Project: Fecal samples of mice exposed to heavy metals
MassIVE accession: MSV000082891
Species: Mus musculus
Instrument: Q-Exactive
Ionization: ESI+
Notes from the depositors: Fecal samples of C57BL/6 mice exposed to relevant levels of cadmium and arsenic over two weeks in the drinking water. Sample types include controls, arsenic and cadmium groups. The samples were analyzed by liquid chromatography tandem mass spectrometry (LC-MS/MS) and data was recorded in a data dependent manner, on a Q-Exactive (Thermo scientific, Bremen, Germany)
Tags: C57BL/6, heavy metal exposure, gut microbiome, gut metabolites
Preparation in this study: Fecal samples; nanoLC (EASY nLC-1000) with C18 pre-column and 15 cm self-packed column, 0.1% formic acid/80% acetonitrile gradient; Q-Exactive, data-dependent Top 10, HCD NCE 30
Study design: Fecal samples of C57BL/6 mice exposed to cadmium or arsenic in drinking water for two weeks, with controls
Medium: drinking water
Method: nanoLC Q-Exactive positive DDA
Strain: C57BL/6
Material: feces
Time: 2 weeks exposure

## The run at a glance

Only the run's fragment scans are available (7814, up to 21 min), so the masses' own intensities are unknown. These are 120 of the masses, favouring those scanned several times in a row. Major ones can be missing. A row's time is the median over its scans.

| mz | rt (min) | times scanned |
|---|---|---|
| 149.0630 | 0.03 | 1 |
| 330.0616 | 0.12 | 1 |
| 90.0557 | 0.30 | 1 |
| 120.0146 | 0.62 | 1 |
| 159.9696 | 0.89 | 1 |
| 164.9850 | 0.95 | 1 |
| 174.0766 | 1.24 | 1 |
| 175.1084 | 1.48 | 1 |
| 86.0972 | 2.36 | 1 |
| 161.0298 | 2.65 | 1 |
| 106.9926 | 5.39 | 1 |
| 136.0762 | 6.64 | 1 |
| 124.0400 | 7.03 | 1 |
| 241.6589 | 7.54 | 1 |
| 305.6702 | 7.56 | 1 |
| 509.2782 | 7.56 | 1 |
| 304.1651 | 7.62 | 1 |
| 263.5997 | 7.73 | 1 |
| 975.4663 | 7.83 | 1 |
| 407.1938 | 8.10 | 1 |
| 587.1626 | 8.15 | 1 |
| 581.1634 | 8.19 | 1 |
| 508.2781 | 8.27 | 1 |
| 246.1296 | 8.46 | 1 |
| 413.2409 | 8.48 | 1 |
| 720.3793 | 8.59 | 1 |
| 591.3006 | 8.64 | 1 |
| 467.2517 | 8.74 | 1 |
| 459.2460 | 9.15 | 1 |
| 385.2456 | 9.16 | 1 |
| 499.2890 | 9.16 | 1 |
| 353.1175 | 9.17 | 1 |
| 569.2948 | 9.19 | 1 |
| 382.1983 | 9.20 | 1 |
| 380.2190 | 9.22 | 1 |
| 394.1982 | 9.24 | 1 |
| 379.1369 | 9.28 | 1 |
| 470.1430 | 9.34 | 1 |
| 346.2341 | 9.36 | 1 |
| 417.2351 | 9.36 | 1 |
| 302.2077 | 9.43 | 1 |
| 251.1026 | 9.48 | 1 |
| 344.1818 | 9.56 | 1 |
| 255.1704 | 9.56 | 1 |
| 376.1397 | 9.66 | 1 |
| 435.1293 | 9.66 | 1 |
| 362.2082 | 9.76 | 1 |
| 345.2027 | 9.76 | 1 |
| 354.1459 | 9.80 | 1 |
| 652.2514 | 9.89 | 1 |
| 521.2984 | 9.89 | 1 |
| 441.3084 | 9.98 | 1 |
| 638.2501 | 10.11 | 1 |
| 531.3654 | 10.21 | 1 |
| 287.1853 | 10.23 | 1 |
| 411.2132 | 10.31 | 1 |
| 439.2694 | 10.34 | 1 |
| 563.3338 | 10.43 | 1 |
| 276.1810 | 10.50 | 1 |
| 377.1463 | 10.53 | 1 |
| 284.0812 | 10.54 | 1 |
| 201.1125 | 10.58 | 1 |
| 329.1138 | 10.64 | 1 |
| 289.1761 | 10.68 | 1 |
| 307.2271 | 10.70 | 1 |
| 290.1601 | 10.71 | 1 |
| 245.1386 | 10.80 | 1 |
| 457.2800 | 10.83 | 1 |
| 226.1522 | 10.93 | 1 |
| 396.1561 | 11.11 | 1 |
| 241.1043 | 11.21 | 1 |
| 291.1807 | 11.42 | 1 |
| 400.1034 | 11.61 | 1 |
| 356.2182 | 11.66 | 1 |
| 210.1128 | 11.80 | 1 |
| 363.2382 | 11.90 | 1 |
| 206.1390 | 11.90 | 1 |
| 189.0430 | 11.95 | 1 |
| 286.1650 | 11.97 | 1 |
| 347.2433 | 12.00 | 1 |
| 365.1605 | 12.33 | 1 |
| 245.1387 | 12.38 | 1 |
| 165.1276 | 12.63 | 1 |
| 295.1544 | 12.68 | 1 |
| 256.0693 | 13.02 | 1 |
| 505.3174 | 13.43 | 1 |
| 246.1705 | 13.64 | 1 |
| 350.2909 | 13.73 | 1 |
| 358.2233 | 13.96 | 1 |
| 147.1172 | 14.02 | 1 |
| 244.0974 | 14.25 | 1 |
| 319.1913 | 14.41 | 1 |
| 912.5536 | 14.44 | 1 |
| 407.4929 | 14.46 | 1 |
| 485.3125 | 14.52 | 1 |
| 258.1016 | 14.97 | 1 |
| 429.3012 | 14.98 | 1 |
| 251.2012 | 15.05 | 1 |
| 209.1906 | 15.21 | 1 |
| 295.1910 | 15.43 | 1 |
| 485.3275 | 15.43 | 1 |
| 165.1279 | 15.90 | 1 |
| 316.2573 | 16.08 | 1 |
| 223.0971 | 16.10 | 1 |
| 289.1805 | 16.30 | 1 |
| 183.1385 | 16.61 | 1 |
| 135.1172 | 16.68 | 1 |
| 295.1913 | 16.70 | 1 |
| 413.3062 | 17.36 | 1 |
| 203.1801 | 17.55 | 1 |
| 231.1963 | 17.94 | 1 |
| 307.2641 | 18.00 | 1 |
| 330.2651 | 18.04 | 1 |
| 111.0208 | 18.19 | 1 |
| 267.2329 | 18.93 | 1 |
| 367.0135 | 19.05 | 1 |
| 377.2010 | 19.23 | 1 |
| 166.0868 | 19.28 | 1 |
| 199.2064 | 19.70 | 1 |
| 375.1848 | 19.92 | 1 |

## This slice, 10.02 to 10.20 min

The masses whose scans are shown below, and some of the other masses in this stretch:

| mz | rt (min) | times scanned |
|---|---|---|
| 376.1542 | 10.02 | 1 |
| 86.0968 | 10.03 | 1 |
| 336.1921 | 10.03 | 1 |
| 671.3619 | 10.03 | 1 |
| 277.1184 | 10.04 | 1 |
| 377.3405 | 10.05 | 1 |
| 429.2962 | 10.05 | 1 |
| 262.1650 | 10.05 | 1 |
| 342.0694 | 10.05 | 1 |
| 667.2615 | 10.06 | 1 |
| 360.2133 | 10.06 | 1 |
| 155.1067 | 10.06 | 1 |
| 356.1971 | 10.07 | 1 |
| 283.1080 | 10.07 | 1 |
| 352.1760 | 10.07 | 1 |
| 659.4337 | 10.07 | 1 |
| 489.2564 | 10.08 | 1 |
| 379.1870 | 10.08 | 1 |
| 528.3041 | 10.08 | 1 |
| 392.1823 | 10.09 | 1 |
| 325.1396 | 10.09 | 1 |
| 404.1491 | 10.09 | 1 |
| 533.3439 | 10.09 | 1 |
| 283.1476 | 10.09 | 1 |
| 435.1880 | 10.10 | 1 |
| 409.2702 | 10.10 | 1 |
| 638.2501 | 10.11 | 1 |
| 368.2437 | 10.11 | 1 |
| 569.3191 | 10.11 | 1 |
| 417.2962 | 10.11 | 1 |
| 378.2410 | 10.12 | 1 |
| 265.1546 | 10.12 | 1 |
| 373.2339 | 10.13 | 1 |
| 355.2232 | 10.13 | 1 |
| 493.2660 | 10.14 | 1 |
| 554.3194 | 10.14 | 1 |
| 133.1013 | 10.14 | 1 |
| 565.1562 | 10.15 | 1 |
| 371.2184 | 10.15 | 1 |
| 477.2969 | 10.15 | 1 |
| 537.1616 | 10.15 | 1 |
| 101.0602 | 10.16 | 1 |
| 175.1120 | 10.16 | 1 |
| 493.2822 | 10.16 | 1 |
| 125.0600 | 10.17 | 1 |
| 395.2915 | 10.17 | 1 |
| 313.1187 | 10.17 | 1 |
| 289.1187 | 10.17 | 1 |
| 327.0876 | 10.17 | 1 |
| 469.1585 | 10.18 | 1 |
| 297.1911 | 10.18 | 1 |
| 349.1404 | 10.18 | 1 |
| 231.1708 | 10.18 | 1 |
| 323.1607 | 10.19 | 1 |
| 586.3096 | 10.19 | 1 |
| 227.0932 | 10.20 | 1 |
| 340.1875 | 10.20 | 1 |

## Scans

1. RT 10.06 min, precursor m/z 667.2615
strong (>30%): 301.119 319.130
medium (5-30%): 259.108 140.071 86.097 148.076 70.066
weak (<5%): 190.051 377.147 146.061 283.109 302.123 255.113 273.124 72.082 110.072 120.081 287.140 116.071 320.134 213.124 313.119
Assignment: By mass alone: 86.097 C5H12N+, 70.066 C4H8N+.

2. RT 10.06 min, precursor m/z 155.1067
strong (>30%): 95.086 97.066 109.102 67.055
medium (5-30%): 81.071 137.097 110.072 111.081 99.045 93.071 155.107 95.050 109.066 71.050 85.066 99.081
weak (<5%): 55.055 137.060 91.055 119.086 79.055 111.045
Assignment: Likely formula C9H14O2 ([M+H]+, ion C9H15O2+).
Candidates for C9H14O2 [M+H]+, with the chance of each: 0.21 5-pent-1-enyloxolan-2-one, CCCC=CC1CCC(=O)O1; 0.79 not listed
Annotated peaks: 55.055 C4H7+ (C5H8O2 lost); 67.055 C5H7+ (C4H8O2 lost); 71.050 C4H7O+ (C5H8O lost); 79.055 C6H7+ (C3H8O2 lost); 81.071 C6H9+ (C3H6O2 lost); 85.066 C5H9O+ (C4H6O lost); 91.055 C7H7+; 93.071 C7H9+ (C2H6O2 lost); 95.050 C6H7O+ (C3H8O lost); 95.086 C7H11+ (C2H4O2 lost); 97.066 C6H9O+ (C3H6O lost); 99.045 C5H7O2+ (C4H8 lost); 99.081 C6H11O+ (C3H4O lost); 109.066 C7H9O+ (C2H6O lost); 109.102 C8H13+ (CH2O2 lost); 111.045 C6H7O2+ (C3H8 lost); 111.081 C7H11O+ (C2H4O lost); 119.086 C9H11+ (2 H2O lost); 137.097 C9H13O+ (H2O lost); 155.107 C9H15O2+ precursor

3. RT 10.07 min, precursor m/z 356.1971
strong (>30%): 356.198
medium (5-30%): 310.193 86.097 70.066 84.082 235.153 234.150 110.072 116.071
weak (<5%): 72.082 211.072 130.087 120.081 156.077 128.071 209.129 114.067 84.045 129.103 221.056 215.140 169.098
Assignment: Losses from the precursor: CH2O2 to 310.193. Formula candidates: C20H26N3O3+ 0.85. If right, neutral C20H25N3O3, [M+H]+. Assuming C20H26N3O3+: peaks explained: 310.193 C19H24N3O+, 234.150 C14H20NO2+, 215.140 C10H19N2O3+, 209.129 C11H17N2O2+, 169.098 C8H13N2O2+, 156.077 C6H10N3O2+, 130.087 C6H12NO2+, 129.103 C6H13N2O+, 128.071 C6H10NO2+, 120.081 C8H10N+, 116.071 C5H10NO2+, 114.067 C4H8N3O+, 110.072 C5H8N3+, 86.097 C5H12N+, 84.082 C5H10N+, 84.045 C4H6NO+, 72.082 C4H10N+, 70.066 C4H8N+.

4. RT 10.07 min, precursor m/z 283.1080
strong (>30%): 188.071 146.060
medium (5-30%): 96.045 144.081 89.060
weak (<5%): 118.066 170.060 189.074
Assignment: The ion is C16H15N2O3+.
Candidates for C16H15N2O3 [M]+, with the chance of each: 0.23 O=C(O)C(Cc1c[nH]c2ccccc12)[n+]1cccc(O)c1 (in silico); 0.77 not listed
Annotated peaks: 96.045 C5H6NO+ (C11H9NO2 lost); 144.081 C10H10N+ (C6H5NO3 lost); 146.060 C9H8NO+ (C7H7NO2 lost); 188.071 C11H10NO2+ (C5H5NO lost)

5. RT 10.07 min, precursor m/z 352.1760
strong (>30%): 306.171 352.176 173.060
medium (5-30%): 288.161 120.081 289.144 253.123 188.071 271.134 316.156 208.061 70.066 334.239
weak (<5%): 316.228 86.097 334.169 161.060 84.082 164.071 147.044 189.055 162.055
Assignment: Likely formula C18H25NO6 ([M+H]+, ion C18H26NO6+).
Annotated peaks: 70.066 C4H8N+; 84.082 C5H10N+; 86.097 C5H12N+; 120.081 C8H10N+; 161.060 C10H9O2+ (C8H17NO4 lost); 164.071 C9H10NO2+ (C9H16O4 lost); 173.060 C11H9O2+ (C7H17NO4 lost); 188.071 C11H10NO2+ (C7H16O4 lost); 208.061 C10H10NO4+ (C8H16O2 lost); 253.123 C17H17O2+; 271.134 C17H19O3+; 288.161 C17H22NO3+ (CH2O2 + H2O lost); 289.144 C17H21O4+ (CH5NO2 lost); 306.171 C17H24NO4+ (CH2O2 lost); 316.156 C18H22NO4+ (2 H2O lost); 352.176 C18H26NO6+ precursor

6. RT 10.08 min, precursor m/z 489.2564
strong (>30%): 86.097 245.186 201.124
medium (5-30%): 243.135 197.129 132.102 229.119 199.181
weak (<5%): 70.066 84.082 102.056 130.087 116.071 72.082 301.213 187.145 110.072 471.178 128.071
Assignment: The ion is C21H37N4O9+. Likely class: Polypeptides.
Annotated peaks: 70.066 C4H8N+; 84.082 C5H10N+; 86.097 C5H12N+; 132.102 C6H14NO2+; 197.129 C10H17N2O2+; 199.181 C11H23N2O+; 201.124 C9H17N2O3+; 229.119 C10H17N2O4+; 243.135 C11H19N2O4+; 245.186 C12H25N2O3+

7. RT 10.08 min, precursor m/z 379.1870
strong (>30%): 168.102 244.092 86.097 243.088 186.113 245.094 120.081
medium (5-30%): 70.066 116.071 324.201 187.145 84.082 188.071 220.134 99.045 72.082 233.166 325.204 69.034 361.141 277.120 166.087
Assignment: Best ion formula, uncertain: C19H27N2O6+.
Annotated peaks: 69.034 C4H5O+; 70.066 C4H8N+; 72.082 C4H10N+; 84.082 C5H10N+; 86.097 C5H12N+; 99.045 C5H7O2+; 116.071 C5H10NO2+; 120.081 C8H10N+; 166.087 C9H12NO2+; 168.102 C9H14NO2+; 186.113 C9H16NO3+ (C10H11NO3 lost); 187.145 C9H19N2O2+ (C10H8O4 lost); 188.071 C11H10NO2+ (C8H17NO4 lost); 220.134 C13H18NO2+ (C6H9NO4 lost); 233.166 C14H21N2O+ (C5H6O5 lost); 243.088 C11H15O6+ (C8H12N2 lost); 245.094 C13H13N2O3+ (C6H14O3 lost); 277.120 C14H17N2O4+ (C5H10O2 lost)

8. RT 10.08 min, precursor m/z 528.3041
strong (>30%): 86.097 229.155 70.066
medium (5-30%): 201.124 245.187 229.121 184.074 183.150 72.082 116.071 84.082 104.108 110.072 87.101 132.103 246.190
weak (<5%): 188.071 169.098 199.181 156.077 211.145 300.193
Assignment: Likely formula C24H41N5O8 ([M+H]+, ion C24H42N5O8+). Likely class: Polypeptides.
Annotated peaks: 70.066 C4H8N+; 72.082 C4H10N+; 84.082 C5H10N+; 86.097 C5H12N+; 104.108 C5H14NO+; 110.072 C5H8N3+; 116.071 C5H10NO2+; 132.103 C6H14NO2+; 169.098 C8H13N2O2+; 183.150 C10H19N2O+; 188.071 C11H10NO2+; 199.181 C11H23N2O+; 201.124 C9H17N2O3+; 229.155 C11H21N2O3+; 245.187 C12H25N2O3+

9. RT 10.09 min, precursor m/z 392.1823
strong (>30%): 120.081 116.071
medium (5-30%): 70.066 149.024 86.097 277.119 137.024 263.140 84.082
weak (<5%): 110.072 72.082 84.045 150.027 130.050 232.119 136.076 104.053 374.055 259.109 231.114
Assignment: Likely formula C19H25N3O6 ([M+H]+, ion C19H26N3O6+).
Annotated peaks: 70.066 C4H8N+; 72.082 C4H10N+; 84.082 C5H10N+; 86.097 C5H12N+; 110.072 C5H8N3+; 116.071 C5H10NO2+; 120.081 C8H10N+; 137.024 C7H5O3+; 149.024 C8H5O3+; 263.140 C14H19N2O3+ (C5H7NO3 lost); 277.119 C14H17N2O4+ (C5H9NO2 lost)

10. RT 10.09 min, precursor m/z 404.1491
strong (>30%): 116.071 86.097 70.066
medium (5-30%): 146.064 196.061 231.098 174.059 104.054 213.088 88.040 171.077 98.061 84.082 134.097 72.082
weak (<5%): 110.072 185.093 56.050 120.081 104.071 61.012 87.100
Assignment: Likely formula C16H25N3O7S ([M+H]+, ion C16H26N3O7S+).
Candidates for C16H25N3O7S [M+H]+, with the chance of each: 0.22 CSCCC(NC(C)=O)C(=O)NC(CC(=O)O)C(=O)N1CCCC1C(=O)O (in silico); 0.78 not listed
Annotated peaks: 70.066 C4H8N+; 72.082 C4H10N+; 84.082 C5H10N+; 86.097 C5H12N+; 88.040 C3H6NO2+; 98.061 C5H8NO+; 104.054 C4H10NS+; 110.072 C5H8N3+; 116.071 C5H10NO2+; 134.097 C9H12N+; 146.064 C6H12NOS+; 171.077 C7H11N2O3+; 174.059 C7H12NO2S+; 196.061 C9H10NO4+; 213.088 C9H13N2O4+ (C7H13NO3S lost); 231.098 C9H15N2O5+ (C7H11NO2S lost)

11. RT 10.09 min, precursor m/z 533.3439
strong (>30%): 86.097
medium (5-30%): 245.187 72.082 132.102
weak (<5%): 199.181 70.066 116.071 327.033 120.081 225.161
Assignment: By mass alone: 86.097 C5H12N+, 72.082 C4H10N+. Formula candidates: C26H49N2O9+ 0.22.

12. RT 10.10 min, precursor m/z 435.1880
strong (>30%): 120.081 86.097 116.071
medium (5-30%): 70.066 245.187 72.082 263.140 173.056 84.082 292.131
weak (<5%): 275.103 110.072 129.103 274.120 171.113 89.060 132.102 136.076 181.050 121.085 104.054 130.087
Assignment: Likely formula C20H26N4O7 ([M+H]+, ion C20H27N4O7+).
Candidates for C20H26N4O7 [M+H]+, with the chance of each: 0.18 NC(CC(=O)O)C(=O)NCC(=O)NC(Cc1ccccc1)C(=O)N1CCCC1C(=O)O (in silico); 0.82 not listed
Annotated peaks: 70.066 C4H8N+; 72.082 C4H10N+; 84.082 C5H10N+; 86.097 C5H12N+; 116.071 C5H10NO2+; 120.081 C8H10N+; 173.056 C6H9N2O4+; 263.140 C14H19N2O3+ (C6H8N2O4 lost); 275.103 C14H15N2O4+ (C6H12N2O3 lost); 292.131 C14H18N3O4+ (C6H9NO3 lost)

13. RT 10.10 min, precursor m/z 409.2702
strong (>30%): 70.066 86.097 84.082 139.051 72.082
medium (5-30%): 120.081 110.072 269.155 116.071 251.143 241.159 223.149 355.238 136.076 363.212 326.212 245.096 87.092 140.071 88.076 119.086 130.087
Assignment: The ion is C22H37N2O5+. This ion alone may not settle the call.
Annotated peaks: 70.066 C4H8N+; 72.082 C4H10N+; 84.082 C5H10N+; 86.097 C5H12N+; 87.092 C4H11N2+; 88.076 C4H10NO+; 116.071 C5H10NO2+; 119.086 C9H11+; 120.081 C8H10N+; 130.087 C6H12NO2+; 136.076 C8H10NO+; 139.051 C6H7N2O2+; 140.071 C7H10NO2+; 223.149 C17H19+; 326.212 C21H28NO2+

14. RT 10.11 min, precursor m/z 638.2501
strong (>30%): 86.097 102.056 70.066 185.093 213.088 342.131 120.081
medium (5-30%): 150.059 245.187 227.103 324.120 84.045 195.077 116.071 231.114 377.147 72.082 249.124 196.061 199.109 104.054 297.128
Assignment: Likely formula C28H39N5O10S ([M+H]+, ion C28H40N5O10S+).
Candidates for C28H39N5O10S [M+H]+, with the chance of each: 0.19 CSCCC(NC(=O)C(Cc1ccccc1)NC(=O)C(CCC(=O)O)NC(=O)C1CCCN1C(=O)C(N)CC(=O)O)C(=O)O (in silico); 0.81 not listed
Annotated peaks: 70.066 C4H8N+; 72.082 C4H10N+; 84.045 C4H6NO+; 86.097 C5H12N+; 102.056 C4H8NO2+; 104.054 C4H10NS+; 116.071 C5H10NO2+; 120.081 C8H10N+; 150.059 C5H12NO2S+; 185.093 C8H13N2O3+; 195.077 C9H11N2O3+; 196.061 C9H10NO4+; 199.109 C9H15N2O3+; 213.088 C9H13N2O4+; 227.103 C10H15N2O4+; 231.114 C13H15N2O2+; 245.187 C12H25N2O3+; 249.124 C13H17N2O3+

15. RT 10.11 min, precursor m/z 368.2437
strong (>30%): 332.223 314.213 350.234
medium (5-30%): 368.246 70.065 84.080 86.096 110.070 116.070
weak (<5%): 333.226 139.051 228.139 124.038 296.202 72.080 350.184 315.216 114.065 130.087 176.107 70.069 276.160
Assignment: Likely formula C20H33NO5 ([M+H]+, ion C20H34NO5+).
Annotated peaks: 70.065 C4H8N+; 314.213 C20H28NO2+ (3 H2O lost); 332.223 C20H30NO3+ (2 H2O lost); 350.234 C20H32NO4+ (H2O lost); 368.246 C20H34NO5+ precursor

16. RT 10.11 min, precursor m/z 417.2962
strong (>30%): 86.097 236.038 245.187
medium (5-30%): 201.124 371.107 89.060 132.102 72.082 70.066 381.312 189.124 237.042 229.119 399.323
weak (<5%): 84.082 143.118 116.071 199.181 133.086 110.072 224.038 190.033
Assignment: By mass alone: 89.060 C4H9O2+, 86.097 C5H12N+, 72.082 C4H10N+, 70.066 C4H8N+.

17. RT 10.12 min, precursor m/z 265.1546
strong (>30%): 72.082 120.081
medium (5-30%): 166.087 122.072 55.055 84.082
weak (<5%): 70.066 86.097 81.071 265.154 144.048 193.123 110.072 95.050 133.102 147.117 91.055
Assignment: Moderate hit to Valylphenylalanine, CC(C)C(N)C(=O)NC(Cc1ccccc1)C(=O)O; C14H20N2O3 as [M+H]+. The formula is firmer than the structure.
Annotated peaks: 55.055 C4H7+; 70.066 C4H8N+ (C10H13NO3 lost); 72.082 C4H10N+ (C10H11NO3 lost); 84.082 C5H10N+ (C9H11NO3 lost); 86.097 C5H12N+ (C9H9NO3 lost); 120.081 C8H10N+ (C6H11NO3 lost); 166.087 C9H12NO2+ (C5H9NO lost); 265.154 C14H21N2O3+ precursor

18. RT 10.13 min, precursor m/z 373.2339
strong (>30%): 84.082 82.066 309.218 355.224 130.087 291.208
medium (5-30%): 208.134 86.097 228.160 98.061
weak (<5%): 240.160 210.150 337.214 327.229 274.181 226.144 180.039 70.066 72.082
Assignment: Likely formula C18H32N2O6 ([M+H]+, ion C18H33N2O6+).
Annotated peaks: 82.066 C5H8N+; 84.082 C5H10N+; 86.097 C5H12N+; 98.061 C5H8NO+; 130.087 C6H12NO2+; 208.134 C12H18NO2+ (C6H15NO4 lost); 210.150 C12H20NO2+ (C6H13NO4 lost); 228.160 C12H22NO3+ (C6H11NO3 lost); 240.160 C13H22NO3+ (C5H11NO3 lost); 291.208 C17H27N2O2+; 309.218 C17H29N2O3+ (CH2O2 + H2O lost); 327.229 C17H31N2O4+ (CH2O2 lost); 337.214 C18H29N2O4+ (2 H2O lost); 355.224 C18H31N2O5+ (H2O lost)

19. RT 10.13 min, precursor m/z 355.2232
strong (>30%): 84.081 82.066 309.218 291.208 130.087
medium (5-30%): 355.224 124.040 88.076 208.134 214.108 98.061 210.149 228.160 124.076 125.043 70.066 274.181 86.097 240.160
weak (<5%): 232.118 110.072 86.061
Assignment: Comes out with scan 18, and the two masses fit one molecule, C18H32N2O6, as [M+H]+ there and [M+H-H2O]+ here. So this ion is probably C18H31N2O5+.
Annotated peaks: 70.066 C4H8N+; 82.066 C5H8N+; 84.081 C5H10N+; 86.097 C5H12N+; 88.076 C4H10NO+; 98.061 C5H8NO+; 124.040 C6H6NO2+; 124.076 C7H10NO+; 130.087 C6H12NO2+; 208.134 C12H18NO2+ (C6H13NO3 lost); 210.149 C12H20NO2+ (C6H11NO3 lost); 214.108 C10H16NO4+ (C8H15NO lost); 228.160 C12H22NO3+ (C6H9NO2 lost); 232.118 C10H18NO5+ (C8H13N lost); 240.160 C13H22NO3+ (C5H9NO2 lost); 274.181 C17H24NO2+; 291.208 C17H27N2O2+ (CH2O2 + H2O lost); 309.218 C17H29N2O3+ (CH2O2 lost); 355.224 C18H31N2O5+ precursor

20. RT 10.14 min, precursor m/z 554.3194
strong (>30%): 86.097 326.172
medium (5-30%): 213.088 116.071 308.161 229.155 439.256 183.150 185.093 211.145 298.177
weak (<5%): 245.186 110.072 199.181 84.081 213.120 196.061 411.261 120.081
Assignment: Likely formula C26H43N5O8 ([M+H]+, ion C26H44N5O8+).
Annotated peaks: 86.097 C5H12N+; 116.071 C5H10NO2+; 183.150 C10H19N2O+; 185.093 C8H13N2O3+; 211.145 C11H19N2O2+; 213.088 C9H13N2O4+; 229.155 C11H21N2O3+; 298.177 C14H24N3O4+; 308.161 C15H22N3O4+; 326.172 C15H24N3O5+; 439.256 C21H35N4O6+ (C5H9NO2 lost)

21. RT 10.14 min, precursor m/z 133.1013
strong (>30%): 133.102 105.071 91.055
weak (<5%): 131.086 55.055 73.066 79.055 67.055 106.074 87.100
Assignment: The ion is C10H13+.
Annotated peaks: 55.055 C4H7+ (C6H6 lost); 91.055 C7H7+ (C3H6 lost); 105.071 C8H9+ (C2H4 lost); 133.102 C10H13+ precursor

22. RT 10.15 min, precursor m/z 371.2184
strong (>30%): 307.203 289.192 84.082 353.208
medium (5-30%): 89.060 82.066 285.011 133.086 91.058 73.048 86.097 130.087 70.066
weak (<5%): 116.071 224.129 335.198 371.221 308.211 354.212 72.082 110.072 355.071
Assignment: Best ion formula, uncertain: C18H31N2O6+.
Annotated peaks: 70.066 C4H8N+; 82.066 C5H8N+; 84.082 C5H10N+; 86.097 C5H12N+; 89.060 C4H9O2+; 116.071 C5H10NO2+; 130.087 C6H12NO2+; 133.086 C6H13O3+; 289.192 C17H25N2O2+; 307.203 C17H27N2O3+ (CH2O2 + H2O lost); 353.208 C18H29N2O5+ (H2O lost); 371.221 C18H31N2O6+ precursor

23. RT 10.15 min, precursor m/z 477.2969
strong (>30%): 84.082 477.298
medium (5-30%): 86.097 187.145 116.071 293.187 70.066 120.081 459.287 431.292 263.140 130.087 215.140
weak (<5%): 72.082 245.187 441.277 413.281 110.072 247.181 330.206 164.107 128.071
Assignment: The ion is C26H41N2O6+.
Candidates, with the chance of each: 0.08 CCCCCC(O)C=CC1=C(CC=CCCCC(=O)O)C(C)(O)N(CCCCC(N)C(=O)O)C1=O as [M+H-H2O]+; 0.04 CCCCCC(=O)C=CC1=C(CC=CCCCC(=O)O)C(C)N(CCCCC(N)C(=O)O)C1=O as [M+H]+ (in silico); 0.88 not listed
Annotated peaks: 70.066 C4H8N+; 84.082 C5H10N+; 86.097 C5H12N+; 116.071 C5H10NO2+; 120.081 C8H10N+; 130.087 C6H12NO2+; 187.145 C9H19N2O2+; 215.140 C10H19N2O3+; 263.140 C14H19N2O3+; 293.187 C16H25N2O3+ (C10H16O3 lost); 431.292 C25H39N2O4+ (CH2O2 lost); 459.287 C26H39N2O5+ (H2O lost); 477.298 C26H41N2O6+ precursor

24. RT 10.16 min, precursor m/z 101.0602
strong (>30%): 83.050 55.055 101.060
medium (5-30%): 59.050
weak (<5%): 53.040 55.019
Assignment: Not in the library, but it fragments like a known compound (Cc1cc(O)c(C)o1) offset by -12.0000 = -C. So [M+H]+ of C5H8O2. The formula is firmer than the structure.
Annotated peaks: 53.040 C4H5+ (CH4O2 lost); 55.019 C3H3O+ (C2H6O lost); 55.055 C4H7+ (CH2O2 lost); 59.050 C3H7O+ (C2H2O lost); 83.050 C5H7O+ (H2O lost); 101.060 C5H9O2+ precursor

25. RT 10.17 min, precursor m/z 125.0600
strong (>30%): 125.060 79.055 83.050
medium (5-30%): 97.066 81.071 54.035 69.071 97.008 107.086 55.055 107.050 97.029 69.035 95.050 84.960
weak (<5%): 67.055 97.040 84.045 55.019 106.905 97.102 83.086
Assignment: The ion is C7H9O2+.
Annotated peaks: 55.019 C3H3O+ (C4H6O lost); 55.055 C4H7+ (C3H2O2 lost); 67.055 C5H7+ (C2H2O2 lost); 69.035 C4H5O+ (C3H4O lost); 69.071 C5H9+ (C2O2 lost); 79.055 C6H7+ (CH2O2 lost); 81.071 C6H9+ (CO2 lost); 83.050 C5H7O+ (C2H2O lost); 95.050 C6H7O+ (CH2O lost); 97.029 C5H5O2+ (C2H4 lost); 97.066 C6H9O+ (CO lost); 107.050 C7H7O+ (H2O lost); 125.060 C7H9O2+ precursor

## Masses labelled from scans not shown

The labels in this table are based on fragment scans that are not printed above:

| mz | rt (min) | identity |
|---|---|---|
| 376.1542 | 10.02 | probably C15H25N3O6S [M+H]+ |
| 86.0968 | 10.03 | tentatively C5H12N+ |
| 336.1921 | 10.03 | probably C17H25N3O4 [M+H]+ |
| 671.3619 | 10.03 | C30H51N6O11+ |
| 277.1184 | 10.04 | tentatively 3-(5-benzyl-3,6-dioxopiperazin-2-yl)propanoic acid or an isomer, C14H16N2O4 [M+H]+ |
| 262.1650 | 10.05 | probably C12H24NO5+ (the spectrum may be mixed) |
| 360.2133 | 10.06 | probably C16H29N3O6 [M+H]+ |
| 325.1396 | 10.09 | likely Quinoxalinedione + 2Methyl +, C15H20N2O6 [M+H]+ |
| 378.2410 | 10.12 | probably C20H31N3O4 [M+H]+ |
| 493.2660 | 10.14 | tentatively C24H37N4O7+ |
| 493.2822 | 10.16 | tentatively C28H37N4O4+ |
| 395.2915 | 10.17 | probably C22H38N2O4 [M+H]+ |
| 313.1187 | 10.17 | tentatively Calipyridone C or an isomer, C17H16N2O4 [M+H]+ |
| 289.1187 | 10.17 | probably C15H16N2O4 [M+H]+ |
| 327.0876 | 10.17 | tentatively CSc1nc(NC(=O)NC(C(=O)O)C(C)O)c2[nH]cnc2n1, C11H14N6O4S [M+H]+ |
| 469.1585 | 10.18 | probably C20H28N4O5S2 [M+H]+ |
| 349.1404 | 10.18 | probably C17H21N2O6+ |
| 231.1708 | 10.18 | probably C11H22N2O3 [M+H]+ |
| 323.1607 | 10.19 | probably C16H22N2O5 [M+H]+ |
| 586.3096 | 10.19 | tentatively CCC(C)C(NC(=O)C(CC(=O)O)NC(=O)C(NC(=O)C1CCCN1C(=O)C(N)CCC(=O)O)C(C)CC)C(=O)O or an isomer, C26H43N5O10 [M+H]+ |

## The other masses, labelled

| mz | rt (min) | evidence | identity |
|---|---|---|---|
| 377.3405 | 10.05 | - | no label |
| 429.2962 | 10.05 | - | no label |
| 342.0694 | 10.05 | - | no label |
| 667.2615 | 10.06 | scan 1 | no label |
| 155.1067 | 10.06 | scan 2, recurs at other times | probably C9H14O2 [M+H]+ (perhaps background, or a peak's tail) |
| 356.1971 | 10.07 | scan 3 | no label |
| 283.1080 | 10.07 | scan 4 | C16H15N2O3+ |
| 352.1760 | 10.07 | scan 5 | probably C18H25NO6 [M+H]+ |
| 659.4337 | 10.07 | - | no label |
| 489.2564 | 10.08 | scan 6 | C21H37N4O9+ |
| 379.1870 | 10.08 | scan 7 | tentatively C19H27N2O6+ |
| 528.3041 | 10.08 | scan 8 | probably C24H41N5O8 [M+H]+ |
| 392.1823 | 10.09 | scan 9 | probably C19H25N3O6 [M+H]+ |
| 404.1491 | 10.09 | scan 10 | probably C16H25N3O7S [M+H]+ |
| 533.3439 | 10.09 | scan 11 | no label |
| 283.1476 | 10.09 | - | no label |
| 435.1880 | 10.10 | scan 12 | probably C20H26N4O7 [M+H]+ |
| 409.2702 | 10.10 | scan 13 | probably C22H37N2O5+ |
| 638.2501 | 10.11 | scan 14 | probably C28H39N5O10S [M+H]+ |
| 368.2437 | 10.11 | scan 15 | probably C20H33NO5 [M+H]+ |
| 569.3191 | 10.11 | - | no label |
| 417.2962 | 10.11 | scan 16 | no label |
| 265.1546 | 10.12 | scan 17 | tentatively Valylphenylalanine or an isomer, C14H20N2O3 [M+H]+ |
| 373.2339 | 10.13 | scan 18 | probably C18H32N2O6 [M+H]+ |
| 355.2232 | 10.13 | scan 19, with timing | probably [M+H-H2O]+ of the molecule that gives 373.2339 (C18H32N2O6) |
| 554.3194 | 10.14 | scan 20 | probably C26H43N5O8 [M+H]+ |
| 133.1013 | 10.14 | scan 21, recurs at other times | C10H13+ (perhaps background, or a peak's tail) |
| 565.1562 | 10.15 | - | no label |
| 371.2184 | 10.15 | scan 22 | tentatively C18H31N2O6+ |
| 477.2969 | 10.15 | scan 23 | C26H41N2O6+ |
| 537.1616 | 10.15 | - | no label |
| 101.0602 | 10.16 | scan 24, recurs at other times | probably C5H8O2 [M+H]+ (perhaps background, or a peak's tail) |
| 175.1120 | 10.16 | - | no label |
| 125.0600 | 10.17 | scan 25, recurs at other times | C7H9O2+ (perhaps background, or a peak's tail) |
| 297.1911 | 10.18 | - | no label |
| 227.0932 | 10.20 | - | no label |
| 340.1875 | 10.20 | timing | probably [M+NH4]+ of the molecule that gives 323.1607 (C16H22N2O5) |

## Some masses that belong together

- At 10.13 min, 2 masses probably come from one molecule, C18H32N2O6: 373.2339 [M+H]+ and 355.2232 [M+H-H2O]+.
- At 10.19 min, 2 masses probably come from one molecule, C16H22N2O5: 323.1607 [M+H]+ and 340.1875 [M+NH4]+.